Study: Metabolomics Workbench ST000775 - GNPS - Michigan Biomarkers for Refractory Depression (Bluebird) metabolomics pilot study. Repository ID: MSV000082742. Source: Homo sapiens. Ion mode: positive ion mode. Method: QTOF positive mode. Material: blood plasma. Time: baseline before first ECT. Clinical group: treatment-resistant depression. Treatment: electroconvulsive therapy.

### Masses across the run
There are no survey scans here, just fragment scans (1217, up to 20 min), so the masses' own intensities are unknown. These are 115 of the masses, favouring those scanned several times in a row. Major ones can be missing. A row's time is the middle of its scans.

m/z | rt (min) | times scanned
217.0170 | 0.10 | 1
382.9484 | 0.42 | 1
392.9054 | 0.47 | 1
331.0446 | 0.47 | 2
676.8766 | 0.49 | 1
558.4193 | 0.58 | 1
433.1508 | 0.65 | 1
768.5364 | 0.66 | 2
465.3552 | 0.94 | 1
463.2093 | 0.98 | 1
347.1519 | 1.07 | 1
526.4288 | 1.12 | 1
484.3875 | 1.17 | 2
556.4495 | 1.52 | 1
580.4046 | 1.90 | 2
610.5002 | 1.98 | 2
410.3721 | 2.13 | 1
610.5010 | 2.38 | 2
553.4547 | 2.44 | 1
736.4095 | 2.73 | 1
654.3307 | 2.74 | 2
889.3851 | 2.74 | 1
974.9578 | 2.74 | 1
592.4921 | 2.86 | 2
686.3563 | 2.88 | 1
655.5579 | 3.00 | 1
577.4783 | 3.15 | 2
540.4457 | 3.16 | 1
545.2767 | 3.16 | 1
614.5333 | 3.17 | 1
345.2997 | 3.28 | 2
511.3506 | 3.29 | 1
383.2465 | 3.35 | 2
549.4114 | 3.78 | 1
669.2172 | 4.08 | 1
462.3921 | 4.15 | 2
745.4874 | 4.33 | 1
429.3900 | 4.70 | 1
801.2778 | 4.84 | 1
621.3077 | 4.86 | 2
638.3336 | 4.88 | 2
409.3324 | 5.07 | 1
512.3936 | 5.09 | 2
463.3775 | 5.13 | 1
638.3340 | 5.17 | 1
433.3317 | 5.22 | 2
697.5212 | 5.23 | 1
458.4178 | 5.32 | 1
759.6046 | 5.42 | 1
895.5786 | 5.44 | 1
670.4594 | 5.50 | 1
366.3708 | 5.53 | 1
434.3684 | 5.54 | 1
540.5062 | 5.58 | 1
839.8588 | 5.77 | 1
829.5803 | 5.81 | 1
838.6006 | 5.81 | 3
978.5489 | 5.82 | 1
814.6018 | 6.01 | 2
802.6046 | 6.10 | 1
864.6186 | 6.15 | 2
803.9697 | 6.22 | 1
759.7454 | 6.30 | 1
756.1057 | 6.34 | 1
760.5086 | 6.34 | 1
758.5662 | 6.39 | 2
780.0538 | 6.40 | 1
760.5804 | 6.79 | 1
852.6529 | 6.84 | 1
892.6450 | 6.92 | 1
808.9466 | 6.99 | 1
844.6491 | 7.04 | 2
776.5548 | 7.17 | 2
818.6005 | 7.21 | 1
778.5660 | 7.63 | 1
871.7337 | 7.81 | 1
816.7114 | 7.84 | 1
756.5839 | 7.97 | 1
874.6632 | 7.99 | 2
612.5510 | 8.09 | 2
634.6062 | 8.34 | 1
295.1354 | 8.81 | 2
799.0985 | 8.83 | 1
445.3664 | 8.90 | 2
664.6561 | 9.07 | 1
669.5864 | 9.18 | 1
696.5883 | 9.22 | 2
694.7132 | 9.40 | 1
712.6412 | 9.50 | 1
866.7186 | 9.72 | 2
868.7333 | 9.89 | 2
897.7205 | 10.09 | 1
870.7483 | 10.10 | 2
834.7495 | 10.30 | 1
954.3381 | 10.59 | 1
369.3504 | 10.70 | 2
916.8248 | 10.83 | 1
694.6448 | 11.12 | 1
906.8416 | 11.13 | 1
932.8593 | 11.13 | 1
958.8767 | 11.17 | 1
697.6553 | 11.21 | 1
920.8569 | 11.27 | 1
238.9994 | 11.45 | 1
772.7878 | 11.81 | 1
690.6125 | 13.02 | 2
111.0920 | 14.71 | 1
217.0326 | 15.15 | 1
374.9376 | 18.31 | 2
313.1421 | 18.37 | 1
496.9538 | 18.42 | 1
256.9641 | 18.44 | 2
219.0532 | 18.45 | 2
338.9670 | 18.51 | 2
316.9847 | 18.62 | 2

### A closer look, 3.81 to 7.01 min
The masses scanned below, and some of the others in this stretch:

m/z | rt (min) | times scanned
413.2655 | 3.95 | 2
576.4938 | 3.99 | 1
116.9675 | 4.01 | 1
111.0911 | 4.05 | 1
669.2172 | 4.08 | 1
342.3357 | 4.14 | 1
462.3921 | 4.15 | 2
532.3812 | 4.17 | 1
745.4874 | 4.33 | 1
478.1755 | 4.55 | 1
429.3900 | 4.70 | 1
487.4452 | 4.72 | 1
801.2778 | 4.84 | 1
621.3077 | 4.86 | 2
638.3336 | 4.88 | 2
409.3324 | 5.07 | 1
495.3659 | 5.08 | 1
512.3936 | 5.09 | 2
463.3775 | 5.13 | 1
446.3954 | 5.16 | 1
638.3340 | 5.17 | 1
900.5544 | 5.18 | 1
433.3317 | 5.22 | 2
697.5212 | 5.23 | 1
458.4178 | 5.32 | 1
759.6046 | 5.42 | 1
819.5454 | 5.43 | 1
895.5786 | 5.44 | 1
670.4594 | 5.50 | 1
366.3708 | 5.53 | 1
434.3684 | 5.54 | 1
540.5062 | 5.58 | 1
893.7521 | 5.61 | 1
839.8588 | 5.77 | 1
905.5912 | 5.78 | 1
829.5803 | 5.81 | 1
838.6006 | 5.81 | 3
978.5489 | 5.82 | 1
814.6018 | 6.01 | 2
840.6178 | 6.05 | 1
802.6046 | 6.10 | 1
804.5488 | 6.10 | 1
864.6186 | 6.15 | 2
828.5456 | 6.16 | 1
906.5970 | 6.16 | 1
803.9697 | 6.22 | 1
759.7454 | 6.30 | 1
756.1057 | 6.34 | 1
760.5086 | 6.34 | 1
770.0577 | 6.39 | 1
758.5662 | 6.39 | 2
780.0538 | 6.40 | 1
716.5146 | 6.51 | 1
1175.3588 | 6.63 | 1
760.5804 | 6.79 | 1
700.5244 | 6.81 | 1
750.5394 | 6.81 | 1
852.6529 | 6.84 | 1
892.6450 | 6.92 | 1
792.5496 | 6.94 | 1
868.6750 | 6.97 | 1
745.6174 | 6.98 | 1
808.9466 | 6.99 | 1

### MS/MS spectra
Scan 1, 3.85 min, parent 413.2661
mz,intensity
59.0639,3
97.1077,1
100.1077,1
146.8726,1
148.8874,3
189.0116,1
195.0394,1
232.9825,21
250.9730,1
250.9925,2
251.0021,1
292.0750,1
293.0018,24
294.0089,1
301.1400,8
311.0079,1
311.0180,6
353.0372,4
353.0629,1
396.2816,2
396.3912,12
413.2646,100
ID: Ion formula probably C24H38NaO4+.

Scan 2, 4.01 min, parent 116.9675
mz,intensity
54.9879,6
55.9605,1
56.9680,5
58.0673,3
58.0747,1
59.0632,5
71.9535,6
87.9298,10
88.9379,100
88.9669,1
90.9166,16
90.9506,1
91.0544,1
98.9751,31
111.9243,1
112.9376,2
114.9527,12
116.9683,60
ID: Reads as inorganic or metal-containing ion.

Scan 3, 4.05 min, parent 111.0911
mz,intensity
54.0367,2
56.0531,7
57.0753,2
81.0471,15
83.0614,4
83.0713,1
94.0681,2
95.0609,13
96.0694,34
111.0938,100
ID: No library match. No formula scored well. Losses from the precursor: C2H4 to 83.0614. Fragments with one fitting formula: 95.0609 C5H7N2+, 83.0614 C4H7N2+.

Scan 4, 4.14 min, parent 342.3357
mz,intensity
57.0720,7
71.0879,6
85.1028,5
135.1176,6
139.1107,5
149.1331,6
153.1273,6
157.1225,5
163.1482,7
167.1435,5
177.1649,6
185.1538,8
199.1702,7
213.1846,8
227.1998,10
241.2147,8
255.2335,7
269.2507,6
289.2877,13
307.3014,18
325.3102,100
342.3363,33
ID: The ion is C21H44NO2+.
Candidates for C21H40O2 [M+NH4]+, with the chance of each: 10-[(1R,2S)-2-octylcyclopropyl]decanoic acid, CCCCCCCCC1CC1CCCCCCCCCC(=O)O (0.10); not listed (0.90)
Fragment ions: m/z 135.1176 C10H15+; m/z 149.1331 C11H17+; m/z 153.1273 C10H17O+; m/z 157.1225 C9H17O2+; m/z 163.1482 C12H19+; m/z 167.1435 C11H19O+; m/z 177.1649 C13H21+; m/z 185.1538 C11H21O2+; m/z 199.1702 C12H23O2+; m/z 213.1846 C13H25O2+; m/z 227.1998 C14H27O2+; m/z 255.2335 C16H31O2+; m/z 307.3014 C21H39O+; m/z 325.3102 C21H41O2+; m/z 342.3363 precursor

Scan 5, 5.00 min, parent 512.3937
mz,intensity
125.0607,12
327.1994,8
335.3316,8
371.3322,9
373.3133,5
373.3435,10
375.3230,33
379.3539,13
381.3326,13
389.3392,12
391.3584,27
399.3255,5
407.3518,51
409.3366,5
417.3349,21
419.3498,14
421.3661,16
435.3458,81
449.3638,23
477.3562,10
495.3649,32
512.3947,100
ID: Likely formula C29H50O6 ([M+NH4]+, ion C29H54NO6+).
Fragment ions: m/z 125.0607 C7H9O2+; m/z 335.3316 C23H43O+; m/z 371.3322 C26H43O+; m/z 391.3584 C26H47O2+; m/z 399.3255 C27H43O2+; m/z 407.3518 C26H47O3+; m/z 417.3349 C27H45O3+; m/z 421.3661 C27H49O3+; m/z 435.3458 C27H47O4+; m/z 449.3638 C28H49O4+; m/z 477.3562 C29H49O5+; m/z 512.3947 precursor

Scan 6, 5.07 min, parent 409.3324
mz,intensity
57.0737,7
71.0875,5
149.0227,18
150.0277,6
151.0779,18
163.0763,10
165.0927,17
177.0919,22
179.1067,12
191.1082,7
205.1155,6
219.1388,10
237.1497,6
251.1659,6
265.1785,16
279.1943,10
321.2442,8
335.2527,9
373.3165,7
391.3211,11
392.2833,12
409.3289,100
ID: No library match. No formula scored well. Losses from the precursor: 2 H2O to 373.3165.

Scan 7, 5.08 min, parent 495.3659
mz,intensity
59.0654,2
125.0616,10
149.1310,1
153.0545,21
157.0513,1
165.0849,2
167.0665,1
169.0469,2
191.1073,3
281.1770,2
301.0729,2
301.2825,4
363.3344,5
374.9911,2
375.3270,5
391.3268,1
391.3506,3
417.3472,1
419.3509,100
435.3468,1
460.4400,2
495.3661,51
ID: Elutes with scan 5, and the two masses fit one molecule, C29H50O6, as [M+NH4]+ there and [M+H]+ here. The ion is then C29H51O6+.
Fragment ions: m/z 153.0545 C8H9O3+; m/z 375.3270 C25H43O2+; m/z 419.3509 C27H47O3+; m/z 495.3661 precursor

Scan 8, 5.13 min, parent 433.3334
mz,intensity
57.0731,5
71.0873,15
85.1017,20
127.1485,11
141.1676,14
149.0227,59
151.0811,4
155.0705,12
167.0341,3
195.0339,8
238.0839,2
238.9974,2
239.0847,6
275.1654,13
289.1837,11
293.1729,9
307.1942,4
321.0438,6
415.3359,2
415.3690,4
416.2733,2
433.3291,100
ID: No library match. No formula scored well. Fragments with one fitting formula: 127.1485 C9H19+, 85.1017 C6H13+.

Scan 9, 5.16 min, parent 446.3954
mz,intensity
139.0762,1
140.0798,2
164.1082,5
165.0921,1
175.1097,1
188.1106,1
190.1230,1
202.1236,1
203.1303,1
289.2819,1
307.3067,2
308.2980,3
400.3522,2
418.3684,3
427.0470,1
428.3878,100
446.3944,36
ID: Ion formula probably C29H52NO2+.
Candidates for C29H51NO2 [M+H]+, with the chance of each: Cc1c(C)c2c(c(C)c1NO)CCC(C)(CCCC(C)CCCC(C)CCCC(C)C)O2 (0.10); Cc1c(N)c(C)c2c(c1CO)OC(C)(CCCC(C)CCCC(C)CCCC(C)C)CC2 (in silico) (0.04); not listed (0.86)
Fragment ions: m/z 164.1082 C10H14NO+; m/z 428.3878 C29H50NO+

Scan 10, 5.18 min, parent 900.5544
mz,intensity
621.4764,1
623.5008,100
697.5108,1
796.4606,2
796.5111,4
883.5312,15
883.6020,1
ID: Level 3: PI 38:6 | C47H79O13P | [M+NH4]+. Sum composition; the individual chains are not resolved.
Fragment ions: m/z 883.5312 C47H80O13P+

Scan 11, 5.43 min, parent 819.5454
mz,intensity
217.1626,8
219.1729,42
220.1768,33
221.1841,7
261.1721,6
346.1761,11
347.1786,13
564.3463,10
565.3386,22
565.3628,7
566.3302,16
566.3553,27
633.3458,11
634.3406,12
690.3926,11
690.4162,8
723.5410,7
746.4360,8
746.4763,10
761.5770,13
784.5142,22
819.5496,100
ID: Ion formula probably C48H73N4O7+. The selected precursor is its M+2 isotope peak.

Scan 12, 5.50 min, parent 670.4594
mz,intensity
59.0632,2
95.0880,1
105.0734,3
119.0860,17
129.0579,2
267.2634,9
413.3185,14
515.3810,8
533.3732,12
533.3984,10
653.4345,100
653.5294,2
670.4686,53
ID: Likely formula C40H60O7 ([M+NH4]+, ion C40H64NO7+).

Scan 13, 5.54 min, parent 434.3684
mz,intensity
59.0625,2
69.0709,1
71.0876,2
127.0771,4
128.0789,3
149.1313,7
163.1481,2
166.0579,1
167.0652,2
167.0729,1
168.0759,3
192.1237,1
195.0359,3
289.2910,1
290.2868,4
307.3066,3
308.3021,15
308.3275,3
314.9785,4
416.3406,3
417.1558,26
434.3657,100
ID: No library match. No formula scored well. Fragments with one fitting formula: 163.1481 C12H19+, 69.0709 C5H9+.

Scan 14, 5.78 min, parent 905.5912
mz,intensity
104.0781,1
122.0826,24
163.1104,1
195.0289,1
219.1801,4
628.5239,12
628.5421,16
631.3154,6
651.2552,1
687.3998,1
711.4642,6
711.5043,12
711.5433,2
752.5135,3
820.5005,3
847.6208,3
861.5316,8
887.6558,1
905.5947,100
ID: Ion formula probably C47H87NO13P+. The selected precursor is its M+1 isotope peak.

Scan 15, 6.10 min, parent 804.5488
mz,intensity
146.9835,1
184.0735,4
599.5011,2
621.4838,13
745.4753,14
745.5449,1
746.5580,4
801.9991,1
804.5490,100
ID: Likely formula C44H80NO8P ([M+Na]+, ion C44H80NNaO8P+). Class: Glycerophospholipids.
Fragment ions: m/z 146.9835 C4H4O4P+; m/z 745.4753 C41H71NaO8P+; m/z 804.5490 precursor

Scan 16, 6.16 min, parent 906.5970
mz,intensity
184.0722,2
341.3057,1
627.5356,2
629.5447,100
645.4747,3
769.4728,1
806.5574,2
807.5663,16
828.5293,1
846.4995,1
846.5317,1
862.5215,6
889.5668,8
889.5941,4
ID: Likely formula C47H85O13P ([M+NH4]+, ion C47H89NO13P+). Class: Glycerophospholipids.

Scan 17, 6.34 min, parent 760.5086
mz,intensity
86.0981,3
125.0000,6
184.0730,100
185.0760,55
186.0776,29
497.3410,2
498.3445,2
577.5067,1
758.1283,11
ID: Lipid PS 34:2 (C40H74NO10P, [M+H]+); chains and positions are not fixed.
Fragment ions: m/z 125.0000 C2H6O4P+; m/z 184.0730 C5H15NO4P+

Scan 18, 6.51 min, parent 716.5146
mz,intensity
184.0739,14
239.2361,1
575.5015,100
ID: The ion is C39H75NO8P+. Class: Glycerophospholipids.
Fragment ions: m/z 184.0739 C5H15NO4P+; m/z 575.5015 C37H67O4+

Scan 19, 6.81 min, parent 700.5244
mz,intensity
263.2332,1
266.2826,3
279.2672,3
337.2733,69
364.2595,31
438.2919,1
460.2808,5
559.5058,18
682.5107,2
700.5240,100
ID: The ion is C39H75NO7P+. Class: Glycerophospholipids.
Fragment ions: m/z 279.2672 C19H35O+; m/z 337.2733 C21H37O3+; m/z 364.2595 C22H36O4+•; m/z 460.2808 C23H43NO6P+; m/z 700.5240 precursor

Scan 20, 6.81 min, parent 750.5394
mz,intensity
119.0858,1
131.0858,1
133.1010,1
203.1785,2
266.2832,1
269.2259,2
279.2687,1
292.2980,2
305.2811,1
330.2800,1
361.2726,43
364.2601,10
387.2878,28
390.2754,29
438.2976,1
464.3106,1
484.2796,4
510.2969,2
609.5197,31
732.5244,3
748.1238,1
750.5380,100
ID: Lipid PE O-38:6 (C43H76NO7P, [M+H]+), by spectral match. (ether phosphatidylethanolamine).
Fragment ions: m/z 119.0858 C9H11+; m/z 131.0858 C10H11+; m/z 133.1010 C10H13+; m/z 266.2832 C18H36N+; m/z 269.2259 C20H29+; m/z 279.2687 C19H35O+; m/z 330.2800 C22H36NO+; m/z 361.2726 C23H37O3+; m/z 364.2601 C18H39NO4P+; m/z 387.2878 C25H39O3+; m/z 390.2754 C20H41NO4P+; m/z 510.2969 C27H45NO6P+; m/z 750.5380 precursor

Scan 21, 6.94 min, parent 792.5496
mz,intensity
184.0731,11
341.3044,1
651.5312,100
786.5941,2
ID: The ion is C45H79NO8P+.

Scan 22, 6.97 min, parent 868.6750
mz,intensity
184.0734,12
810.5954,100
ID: A weak lead: PC 40:0, C48H96NO8P, [M+Na]+.
Fragment ions: m/z 810.5954 C44H86NNaO8P+

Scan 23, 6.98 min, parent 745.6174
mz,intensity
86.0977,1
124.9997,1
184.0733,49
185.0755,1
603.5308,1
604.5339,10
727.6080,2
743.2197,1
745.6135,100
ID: Lipid: SM 37:1;O2 (C42H85N2O6P, [M+H]+).
Fragment ions: m/z 184.0733 C5H15NO4P+

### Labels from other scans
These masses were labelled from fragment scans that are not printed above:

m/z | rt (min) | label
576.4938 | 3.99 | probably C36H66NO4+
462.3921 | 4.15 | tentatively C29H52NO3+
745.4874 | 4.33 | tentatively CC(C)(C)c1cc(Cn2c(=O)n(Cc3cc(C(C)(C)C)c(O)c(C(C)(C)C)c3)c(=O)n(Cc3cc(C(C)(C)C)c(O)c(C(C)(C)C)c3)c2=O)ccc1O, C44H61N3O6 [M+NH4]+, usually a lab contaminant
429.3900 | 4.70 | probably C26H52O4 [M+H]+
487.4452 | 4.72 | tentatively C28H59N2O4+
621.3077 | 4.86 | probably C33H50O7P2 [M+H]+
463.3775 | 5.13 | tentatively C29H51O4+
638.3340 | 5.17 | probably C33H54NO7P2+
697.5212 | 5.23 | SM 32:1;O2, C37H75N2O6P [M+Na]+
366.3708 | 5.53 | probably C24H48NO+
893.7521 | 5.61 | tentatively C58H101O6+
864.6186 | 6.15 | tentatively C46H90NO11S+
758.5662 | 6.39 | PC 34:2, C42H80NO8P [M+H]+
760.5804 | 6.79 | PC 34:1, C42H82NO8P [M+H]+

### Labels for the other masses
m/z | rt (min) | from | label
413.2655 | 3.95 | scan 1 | tentatively C24H38NaO4+
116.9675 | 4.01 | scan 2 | probably an inorganic or metal-containing ion
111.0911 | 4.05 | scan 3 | unknown
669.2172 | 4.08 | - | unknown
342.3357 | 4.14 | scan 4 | C21H44NO2+
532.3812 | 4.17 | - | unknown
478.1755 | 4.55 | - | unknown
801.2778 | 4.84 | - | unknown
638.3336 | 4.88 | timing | probably [M+NH4]+ of the molecule that gives 621.3077 (C33H50O7P2)
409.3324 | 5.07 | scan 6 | unknown
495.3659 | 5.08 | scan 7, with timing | probably [M+H]+ of the molecule that gives 512.3936 (C29H50O6)
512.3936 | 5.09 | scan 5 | probably C29H50O6 [M+NH4]+
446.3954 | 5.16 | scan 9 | tentatively C29H52NO2+
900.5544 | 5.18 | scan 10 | PI 38:6, C47H79O13P [M+NH4]+
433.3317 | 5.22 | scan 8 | unknown
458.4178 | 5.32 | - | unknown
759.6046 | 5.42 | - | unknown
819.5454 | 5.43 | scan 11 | perhaps an isotope peak of C48H73N4O7+
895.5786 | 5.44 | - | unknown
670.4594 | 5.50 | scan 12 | probably C40H60O7 [M+NH4]+
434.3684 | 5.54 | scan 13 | unknown
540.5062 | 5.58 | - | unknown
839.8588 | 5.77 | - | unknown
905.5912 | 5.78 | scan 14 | perhaps an isotope peak of C47H87NO13P+
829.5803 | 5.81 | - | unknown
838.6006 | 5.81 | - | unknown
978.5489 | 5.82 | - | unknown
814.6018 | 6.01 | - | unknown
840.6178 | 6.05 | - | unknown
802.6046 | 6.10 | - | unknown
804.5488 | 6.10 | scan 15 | probably C44H80NO8P [M+Na]+
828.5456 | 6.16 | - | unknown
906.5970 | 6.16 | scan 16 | probably C47H85O13P [M+NH4]+
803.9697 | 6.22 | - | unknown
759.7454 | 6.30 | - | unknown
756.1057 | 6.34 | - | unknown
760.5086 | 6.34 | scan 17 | PS 34:2, C40H74NO10P [M+H]+
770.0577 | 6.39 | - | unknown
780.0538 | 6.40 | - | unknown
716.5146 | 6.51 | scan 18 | C39H75NO8P+
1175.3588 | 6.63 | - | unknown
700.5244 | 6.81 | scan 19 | C39H75NO7P+
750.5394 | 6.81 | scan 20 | putatively PE O-38:6, C43H76NO7P [M+H]+
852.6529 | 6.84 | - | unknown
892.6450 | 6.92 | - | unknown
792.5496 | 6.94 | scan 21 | probably C45H79NO8P+
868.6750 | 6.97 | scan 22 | tentatively PC 40:0, C48H96NO8P [M+Na]+
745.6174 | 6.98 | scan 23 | SM 37:1;O2, C42H85N2O6P [M+H]+
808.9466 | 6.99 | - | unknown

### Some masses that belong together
- At 4.86 min, 2 masses probably come from one molecule, C33H50O7P2: 621.3077 [M+H]+ and 638.3336 [M+NH4]+.
- At 5.09 min, 2 masses probably come from one molecule, C29H50O6: 512.3936 [M+NH4]+ and 495.3659 [M+H]+.